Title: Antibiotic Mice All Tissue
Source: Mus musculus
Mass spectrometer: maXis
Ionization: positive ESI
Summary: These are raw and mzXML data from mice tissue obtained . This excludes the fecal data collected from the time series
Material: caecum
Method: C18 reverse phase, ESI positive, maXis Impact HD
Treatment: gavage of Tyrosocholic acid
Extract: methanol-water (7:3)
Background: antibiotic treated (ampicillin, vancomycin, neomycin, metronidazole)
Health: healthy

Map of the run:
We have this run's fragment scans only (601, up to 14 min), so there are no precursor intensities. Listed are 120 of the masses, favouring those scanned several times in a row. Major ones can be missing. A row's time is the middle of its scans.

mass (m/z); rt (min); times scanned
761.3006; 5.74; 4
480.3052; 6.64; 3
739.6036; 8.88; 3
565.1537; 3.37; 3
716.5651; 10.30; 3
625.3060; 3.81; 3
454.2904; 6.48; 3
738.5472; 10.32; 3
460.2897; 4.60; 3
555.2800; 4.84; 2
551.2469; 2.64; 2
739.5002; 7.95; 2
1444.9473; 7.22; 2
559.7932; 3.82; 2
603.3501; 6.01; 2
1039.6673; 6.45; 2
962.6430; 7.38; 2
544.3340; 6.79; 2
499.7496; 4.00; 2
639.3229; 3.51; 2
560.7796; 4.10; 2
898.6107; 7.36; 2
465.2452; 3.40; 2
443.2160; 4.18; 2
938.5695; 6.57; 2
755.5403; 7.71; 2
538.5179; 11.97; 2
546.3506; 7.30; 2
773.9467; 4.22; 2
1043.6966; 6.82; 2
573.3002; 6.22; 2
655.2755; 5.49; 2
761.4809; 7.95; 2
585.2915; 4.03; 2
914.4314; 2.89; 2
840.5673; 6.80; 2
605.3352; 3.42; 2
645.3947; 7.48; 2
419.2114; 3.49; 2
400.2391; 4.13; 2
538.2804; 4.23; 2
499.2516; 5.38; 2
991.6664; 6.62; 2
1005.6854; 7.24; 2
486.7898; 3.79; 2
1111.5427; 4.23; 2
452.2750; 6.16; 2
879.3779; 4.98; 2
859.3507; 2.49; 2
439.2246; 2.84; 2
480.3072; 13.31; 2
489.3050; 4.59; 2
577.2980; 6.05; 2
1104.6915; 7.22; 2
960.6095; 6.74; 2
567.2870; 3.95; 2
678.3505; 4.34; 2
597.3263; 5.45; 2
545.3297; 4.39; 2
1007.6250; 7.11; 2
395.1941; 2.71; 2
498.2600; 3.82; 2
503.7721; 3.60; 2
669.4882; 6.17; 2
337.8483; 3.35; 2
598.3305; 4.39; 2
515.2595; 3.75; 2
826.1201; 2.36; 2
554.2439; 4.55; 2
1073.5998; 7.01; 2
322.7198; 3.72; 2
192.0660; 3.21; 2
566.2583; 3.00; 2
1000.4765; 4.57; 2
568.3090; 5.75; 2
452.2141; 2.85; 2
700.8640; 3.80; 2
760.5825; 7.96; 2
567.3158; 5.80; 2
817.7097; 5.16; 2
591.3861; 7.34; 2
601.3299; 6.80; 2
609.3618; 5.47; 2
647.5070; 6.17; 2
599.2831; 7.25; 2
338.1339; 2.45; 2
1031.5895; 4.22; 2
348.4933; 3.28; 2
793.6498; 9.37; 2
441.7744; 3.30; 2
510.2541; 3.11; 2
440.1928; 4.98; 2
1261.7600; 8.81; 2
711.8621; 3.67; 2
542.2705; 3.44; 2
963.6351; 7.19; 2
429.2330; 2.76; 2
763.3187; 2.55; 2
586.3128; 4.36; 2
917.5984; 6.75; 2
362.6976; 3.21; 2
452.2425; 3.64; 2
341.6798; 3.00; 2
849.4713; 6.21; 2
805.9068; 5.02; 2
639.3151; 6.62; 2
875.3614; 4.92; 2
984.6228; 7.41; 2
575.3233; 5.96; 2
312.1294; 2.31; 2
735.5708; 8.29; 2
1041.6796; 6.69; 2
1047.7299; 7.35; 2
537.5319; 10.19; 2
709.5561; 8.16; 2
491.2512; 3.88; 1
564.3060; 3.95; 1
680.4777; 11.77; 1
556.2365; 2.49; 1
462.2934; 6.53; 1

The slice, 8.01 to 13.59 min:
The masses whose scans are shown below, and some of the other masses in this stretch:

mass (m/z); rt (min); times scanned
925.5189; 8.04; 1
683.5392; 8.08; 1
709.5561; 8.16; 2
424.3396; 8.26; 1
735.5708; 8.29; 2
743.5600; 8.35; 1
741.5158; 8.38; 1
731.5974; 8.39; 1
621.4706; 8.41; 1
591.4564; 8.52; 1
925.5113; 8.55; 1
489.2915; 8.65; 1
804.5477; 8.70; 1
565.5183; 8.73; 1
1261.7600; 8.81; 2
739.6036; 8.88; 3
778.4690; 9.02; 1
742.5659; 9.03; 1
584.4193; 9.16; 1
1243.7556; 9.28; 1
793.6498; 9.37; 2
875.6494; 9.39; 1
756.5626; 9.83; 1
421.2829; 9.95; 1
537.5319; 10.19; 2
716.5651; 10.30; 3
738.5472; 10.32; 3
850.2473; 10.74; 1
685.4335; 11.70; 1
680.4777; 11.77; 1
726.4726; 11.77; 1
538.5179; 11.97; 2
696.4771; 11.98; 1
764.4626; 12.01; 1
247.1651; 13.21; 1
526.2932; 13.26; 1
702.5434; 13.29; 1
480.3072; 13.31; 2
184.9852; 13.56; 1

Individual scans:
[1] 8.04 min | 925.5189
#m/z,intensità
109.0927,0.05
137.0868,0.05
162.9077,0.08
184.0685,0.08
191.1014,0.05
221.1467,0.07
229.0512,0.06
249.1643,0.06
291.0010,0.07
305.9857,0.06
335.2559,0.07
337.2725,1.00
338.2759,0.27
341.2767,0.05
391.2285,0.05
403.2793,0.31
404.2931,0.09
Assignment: Likely CCCCCC=CCC=CCCCCCCCC(=O)OCC(O)COP(=O)(O)OCC(O)COP(=O)(O)OCC(O)COC(=O)CCCCCCCC=CCC=CCCCCC or a close isomer (C45H82O15P2, [M+H]+).
Fragment ions: 249.1643 = C19H21+; 291.0010 = C6H13O9P2+; 335.2559 = C21H35O3+; 337.2725 = C21H37O3+
Structure candidates for C45H82O15P2 [M+H]+, most likely first: 0.31 CCCCCC=CCC=CCCCCCCCC(=O)OCC(O)COP(=O)(O)OCC(O)COP(=O)(O)OCC(O)COC(=O)CCCCCCCC=CCC=CCCCCC; 0.08 DLCL 36:4, CCCCCC=CC=CCCCCCCCCC(=O)OCC(O)COP(=O)(O)OCC(O)COP(=O)(O)OCC(O)COC(=O)CCCCCCCCC=CC=CCCCCC; 0.06 CCC=CC=CC=CCCCCCCCCCC(=O)OCC(O)COP(=O)(O)OCC(O)COP(=O)(O)OCC(O)COC(=O)CCCCCCCCCC=CCCCCCC; 0.05 CCC=CCC=CCC=CCCCCCCCC(=O)OCC(O)COP(=O)(O)OCC(O)COP(=O)(O)OCC(O)COC(=O)CCCCCCCCCC=CCCCCCC; 0.05 CCC=CCC=CCC=CCCCCCCCC(=O)OCC(O)COP(=O)(O)OCC(O)COP(=O)(O)OCC(O)COC(=O)CCCCCCCC=CCCCCCCCC; 0.45 something else

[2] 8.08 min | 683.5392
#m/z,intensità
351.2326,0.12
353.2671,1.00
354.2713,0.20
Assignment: Composition C38H76NaO8+; not identified further. A better scan would help confirm this.

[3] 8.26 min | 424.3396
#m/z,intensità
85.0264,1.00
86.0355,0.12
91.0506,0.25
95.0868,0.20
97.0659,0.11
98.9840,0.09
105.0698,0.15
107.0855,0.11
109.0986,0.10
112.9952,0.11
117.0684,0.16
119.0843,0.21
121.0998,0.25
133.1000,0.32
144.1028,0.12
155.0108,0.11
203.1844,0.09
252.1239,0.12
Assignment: Best ion formula, uncertain: C25H46NO4+. A better scan would help confirm this.

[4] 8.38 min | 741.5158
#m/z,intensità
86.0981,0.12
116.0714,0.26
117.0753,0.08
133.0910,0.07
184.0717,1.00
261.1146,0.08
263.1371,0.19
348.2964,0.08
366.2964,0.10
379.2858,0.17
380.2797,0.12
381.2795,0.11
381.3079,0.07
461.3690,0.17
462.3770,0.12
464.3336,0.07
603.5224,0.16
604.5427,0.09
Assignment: C40H74N2O8P+; most likely C40H70NO8P as [M+NH4]+. No structure assigned.
Fragment ions: 116.0714 = C5H10NO2+; 184.0717 = C5H15NO4P+; 263.1371 = C14H19N2O3+; 366.2964 = C22H40NO3+; 380.2797 = C22H38NO4+; 381.2795 = C26H37O2+; 381.3079 = C22H41N2O3+; 464.3336 = C27H46NO5+

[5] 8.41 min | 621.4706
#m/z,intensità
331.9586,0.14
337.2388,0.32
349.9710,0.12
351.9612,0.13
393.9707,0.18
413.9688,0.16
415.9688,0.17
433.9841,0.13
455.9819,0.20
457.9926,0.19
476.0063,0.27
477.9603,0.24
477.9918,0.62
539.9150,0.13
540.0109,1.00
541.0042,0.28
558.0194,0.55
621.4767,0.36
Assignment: Best ion formula, uncertain: C35H66NaO7+. A better scan would help confirm this. Some main peaks are unassigned, so the spectrum may be mixed.

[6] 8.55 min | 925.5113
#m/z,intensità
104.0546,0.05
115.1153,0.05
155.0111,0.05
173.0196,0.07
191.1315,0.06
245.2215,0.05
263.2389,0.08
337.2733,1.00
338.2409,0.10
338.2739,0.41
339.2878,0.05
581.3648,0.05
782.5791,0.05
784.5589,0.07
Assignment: [M+H]+ of C45H82O15P2; a weak lead is CCCCCC=CCC=CCCCCCCCC(=O)OCC(O)COP(=O)(O)OCC(O)COP(=O)(O)OCC(O)COC(=O)CCCCCCCC=CCC=CCCCCC or something close to it. A better scan would help confirm this.
Fragment ions: 173.0196 = C3H10O6P+; 337.2733 = C21H37O3+; 339.2878 = C21H39O3+; 581.3648 = C32H53O9+
Structure candidates for C45H82O15P2 [M+H]+, most likely first: 0.30 CCCCCC=CCC=CCCCCCCCC(=O)OCC(O)COP(=O)(O)OCC(O)COP(=O)(O)OCC(O)COC(=O)CCCCCCCC=CCC=CCCCCC; 0.05 DLCL 36:4, CCCCCC=CC=CCCCCCCCCC(=O)OCC(O)COP(=O)(O)OCC(O)COP(=O)(O)OCC(O)COC(=O)CCCCCCCCC=CC=CCCCCC; 0.04 CCC=CC=CC=CCCCCCCCCCC(=O)OCC(O)COP(=O)(O)OCC(O)COP(=O)(O)OCC(O)COC(=O)CCCCCCCCCC=CCCCCCC; 0.03 CCC=CCC=CCC=CCCCCCCCC(=O)OCC(O)COP(=O)(O)OCC(O)COP(=O)(O)OCC(O)COC(=O)CCCCCCCC=CCCCCCCCC; 0.03 CCC=CCC=CCC=CCCCCCCCC(=O)OCC(O)COP(=O)(O)OCC(O)COP(=O)(O)OCC(O)COC(=O)CCCCCCCCCC=CCCCCCC; 0.55 something else

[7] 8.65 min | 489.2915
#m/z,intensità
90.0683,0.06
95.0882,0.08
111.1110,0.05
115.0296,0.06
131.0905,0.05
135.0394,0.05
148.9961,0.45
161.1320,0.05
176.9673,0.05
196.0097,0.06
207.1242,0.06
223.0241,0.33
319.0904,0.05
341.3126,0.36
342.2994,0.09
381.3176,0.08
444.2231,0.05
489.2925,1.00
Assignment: Best ion formula, uncertain: C23H47NaO7P+. A better scan would help confirm this.

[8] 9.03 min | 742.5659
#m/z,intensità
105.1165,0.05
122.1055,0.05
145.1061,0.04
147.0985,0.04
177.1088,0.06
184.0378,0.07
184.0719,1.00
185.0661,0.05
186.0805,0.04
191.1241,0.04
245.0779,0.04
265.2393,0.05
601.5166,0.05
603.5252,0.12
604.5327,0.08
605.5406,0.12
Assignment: C42H81NO7P+; most likely C42H80NO7P as [M+H]+. No structure assigned. Likely class: Glycerophospholipids.
Fragment ions: 184.0378 = C11H6NO2+; 184.0719 = C5H15NO4P+; 245.0779 = C7H18O7P+; 601.5166 = C39H69O4+

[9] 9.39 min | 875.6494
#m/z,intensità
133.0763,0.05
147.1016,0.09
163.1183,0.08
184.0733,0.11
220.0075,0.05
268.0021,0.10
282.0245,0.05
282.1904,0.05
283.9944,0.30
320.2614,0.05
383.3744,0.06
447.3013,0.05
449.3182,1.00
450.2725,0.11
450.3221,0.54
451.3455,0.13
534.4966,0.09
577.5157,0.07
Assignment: Best ion formula, uncertain: C50H92NaO10+. This ion alone may not settle the call.
Fragment ions: 147.1016 = C7H15O3+

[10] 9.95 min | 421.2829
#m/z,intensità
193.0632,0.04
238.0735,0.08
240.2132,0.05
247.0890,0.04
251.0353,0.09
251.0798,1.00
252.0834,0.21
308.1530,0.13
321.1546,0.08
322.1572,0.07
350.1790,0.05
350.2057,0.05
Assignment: C27H37N2O2+; most likely C27H36N2O2 as [M+H]+. No structure assigned.
Fragment ions: 193.0632 = C14H9O+; 251.0798 = C15H11N2O2+; 308.1530 = C19H20N2O2+•
Structure candidates for C27H36N2O2 [M+H]+, most likely first: 0.13 1-(2-ethylhexylamino)-4-(pentylamino)anthracene-9,10-dione, CCCCCNc1ccc(NCC(CC)CCCC)c2c1C(=O)c1ccccc1C2=O; 0.10 CCCCCCCCNc1ccc(NCCCCC)c2c1C(=O)c1ccccc1C2=O (in silico); 0.77 something else

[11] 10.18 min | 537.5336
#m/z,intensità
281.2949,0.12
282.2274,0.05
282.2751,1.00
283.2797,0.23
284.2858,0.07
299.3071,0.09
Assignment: Composition C34H69N2O2+; not identified further. A better scan would help confirm this. Some main peaks are unassigned, so the spectrum may be mixed.

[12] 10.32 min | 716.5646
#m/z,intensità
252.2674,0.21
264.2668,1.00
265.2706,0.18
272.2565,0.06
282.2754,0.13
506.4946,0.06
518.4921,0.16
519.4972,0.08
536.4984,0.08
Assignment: Likely the lipid HexCer 34:1;O3 (C40H77NO9, [M+H]+).
Fragment ions: 252.2674 = C17H34N+; 264.2668 = C18H34N+; 272.2565 = C16H34NO2+; 506.4946 = C33H64NO2+; 518.4921 = C34H64NO2+; 536.4984 = C34H66NO3+

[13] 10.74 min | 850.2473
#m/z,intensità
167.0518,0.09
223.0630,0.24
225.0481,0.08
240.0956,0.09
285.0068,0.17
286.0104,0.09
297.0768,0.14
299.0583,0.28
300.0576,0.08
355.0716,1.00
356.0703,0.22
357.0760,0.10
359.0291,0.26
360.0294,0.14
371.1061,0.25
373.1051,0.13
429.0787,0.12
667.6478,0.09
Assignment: Reads as siloxane background ion. A better scan would help confirm this.

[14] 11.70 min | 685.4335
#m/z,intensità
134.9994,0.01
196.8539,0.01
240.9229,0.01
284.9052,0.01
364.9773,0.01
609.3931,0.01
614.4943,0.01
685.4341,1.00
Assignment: Best ion formula, uncertain: C42H63NaO4P+. This ion alone may not settle the call.

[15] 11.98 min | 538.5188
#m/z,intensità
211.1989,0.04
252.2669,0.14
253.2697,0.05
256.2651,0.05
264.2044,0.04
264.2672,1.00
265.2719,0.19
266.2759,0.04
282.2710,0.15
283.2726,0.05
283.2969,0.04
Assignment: Likely the lipid Cer 34:1;O2 (C34H67NO3, [M+H]+). A better scan would help confirm this.
Fragment ions: 252.2669 = C17H34N+; 264.2672 = C18H34N+; 283.2969 = C19H39O+

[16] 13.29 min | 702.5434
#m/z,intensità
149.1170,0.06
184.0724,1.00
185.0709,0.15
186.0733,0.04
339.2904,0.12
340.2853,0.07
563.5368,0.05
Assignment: Best ion formula, uncertain: C39H77NO7P+.
Fragment ions: 149.1170 = C7H17O3+; 184.0724 = C5H15NO4P+; 340.2853 = C20H38NO3+; 563.5368 = C37H71O3+

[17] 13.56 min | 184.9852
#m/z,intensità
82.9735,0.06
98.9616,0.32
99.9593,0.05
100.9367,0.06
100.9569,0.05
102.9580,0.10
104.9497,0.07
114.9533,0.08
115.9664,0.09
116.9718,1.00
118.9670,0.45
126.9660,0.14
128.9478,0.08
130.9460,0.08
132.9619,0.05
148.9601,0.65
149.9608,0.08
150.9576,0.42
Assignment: Reads as inorganic or metal-containing ion.

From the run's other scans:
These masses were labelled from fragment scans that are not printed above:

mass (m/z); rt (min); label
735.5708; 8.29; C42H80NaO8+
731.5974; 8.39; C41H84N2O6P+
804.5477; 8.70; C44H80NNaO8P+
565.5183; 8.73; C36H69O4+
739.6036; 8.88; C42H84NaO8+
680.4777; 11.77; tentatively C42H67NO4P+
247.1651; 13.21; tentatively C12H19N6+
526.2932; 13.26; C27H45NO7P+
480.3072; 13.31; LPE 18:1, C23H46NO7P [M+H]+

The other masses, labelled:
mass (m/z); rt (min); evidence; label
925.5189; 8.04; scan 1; likely CCCCCC=CCC=CCCCCCCCC(=O)OCC(O)COP(=O)(O)OCC(O)COP(=O)(O)OCC(O)COC(=O)CCCCCCCC=CCC=CCCCCC or an isomer, C45H82O15P2 [M+H]+
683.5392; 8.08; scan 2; probably C38H76NaO8+
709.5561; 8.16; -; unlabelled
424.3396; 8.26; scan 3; tentatively C25H46NO4+
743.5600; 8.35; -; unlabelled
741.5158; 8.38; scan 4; probably C40H70NO8P [M+NH4]+
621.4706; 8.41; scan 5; tentatively C35H66NaO7+ (the spectrum may be mixed)
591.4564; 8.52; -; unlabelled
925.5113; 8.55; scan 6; tentatively CCCCCC=CCC=CCCCCCCCC(=O)OCC(O)COP(=O)(O)OCC(O)COP(=O)(O)OCC(O)COC(=O)CCCCCCCC=CCC=CCCCCC or an isomer, C45H82O15P2 [M+H]+
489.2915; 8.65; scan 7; tentatively C23H47NaO7P+
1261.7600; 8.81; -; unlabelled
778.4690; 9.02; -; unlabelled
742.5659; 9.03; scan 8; probably C42H80NO7P [M+H]+
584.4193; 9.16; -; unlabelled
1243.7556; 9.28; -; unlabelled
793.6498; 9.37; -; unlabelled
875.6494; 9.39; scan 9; tentatively C50H92NaO10+
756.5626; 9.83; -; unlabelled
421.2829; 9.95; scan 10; probably C27H36N2O2 [M+H]+
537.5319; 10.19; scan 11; probably C34H69N2O2+ (the spectrum may be mixed)
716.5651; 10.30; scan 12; likely HexCer 34:1;O3, C40H77NO9 [M+H]+
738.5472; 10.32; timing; probably [M+Na]+ of the molecule that gives 716.5651 (likely HexCer 34:1;O3)
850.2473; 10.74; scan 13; probably a siloxane background ion
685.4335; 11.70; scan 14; tentatively C42H63NaO4P+
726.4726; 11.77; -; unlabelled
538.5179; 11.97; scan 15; likely Cer 34:1;O2, C34H67NO3 [M+H]+
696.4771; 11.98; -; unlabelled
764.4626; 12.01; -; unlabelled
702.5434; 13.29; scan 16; tentatively C39H77NO7P+
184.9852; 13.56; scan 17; probably an inorganic or metal-containing ion

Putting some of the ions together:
- At 10.30 min, 2 masses probably come from one molecule, likely HexCer 34:1;O3 (C40H77NO9): 716.5651 [M+H]+ and 738.5472 [M+Na]+.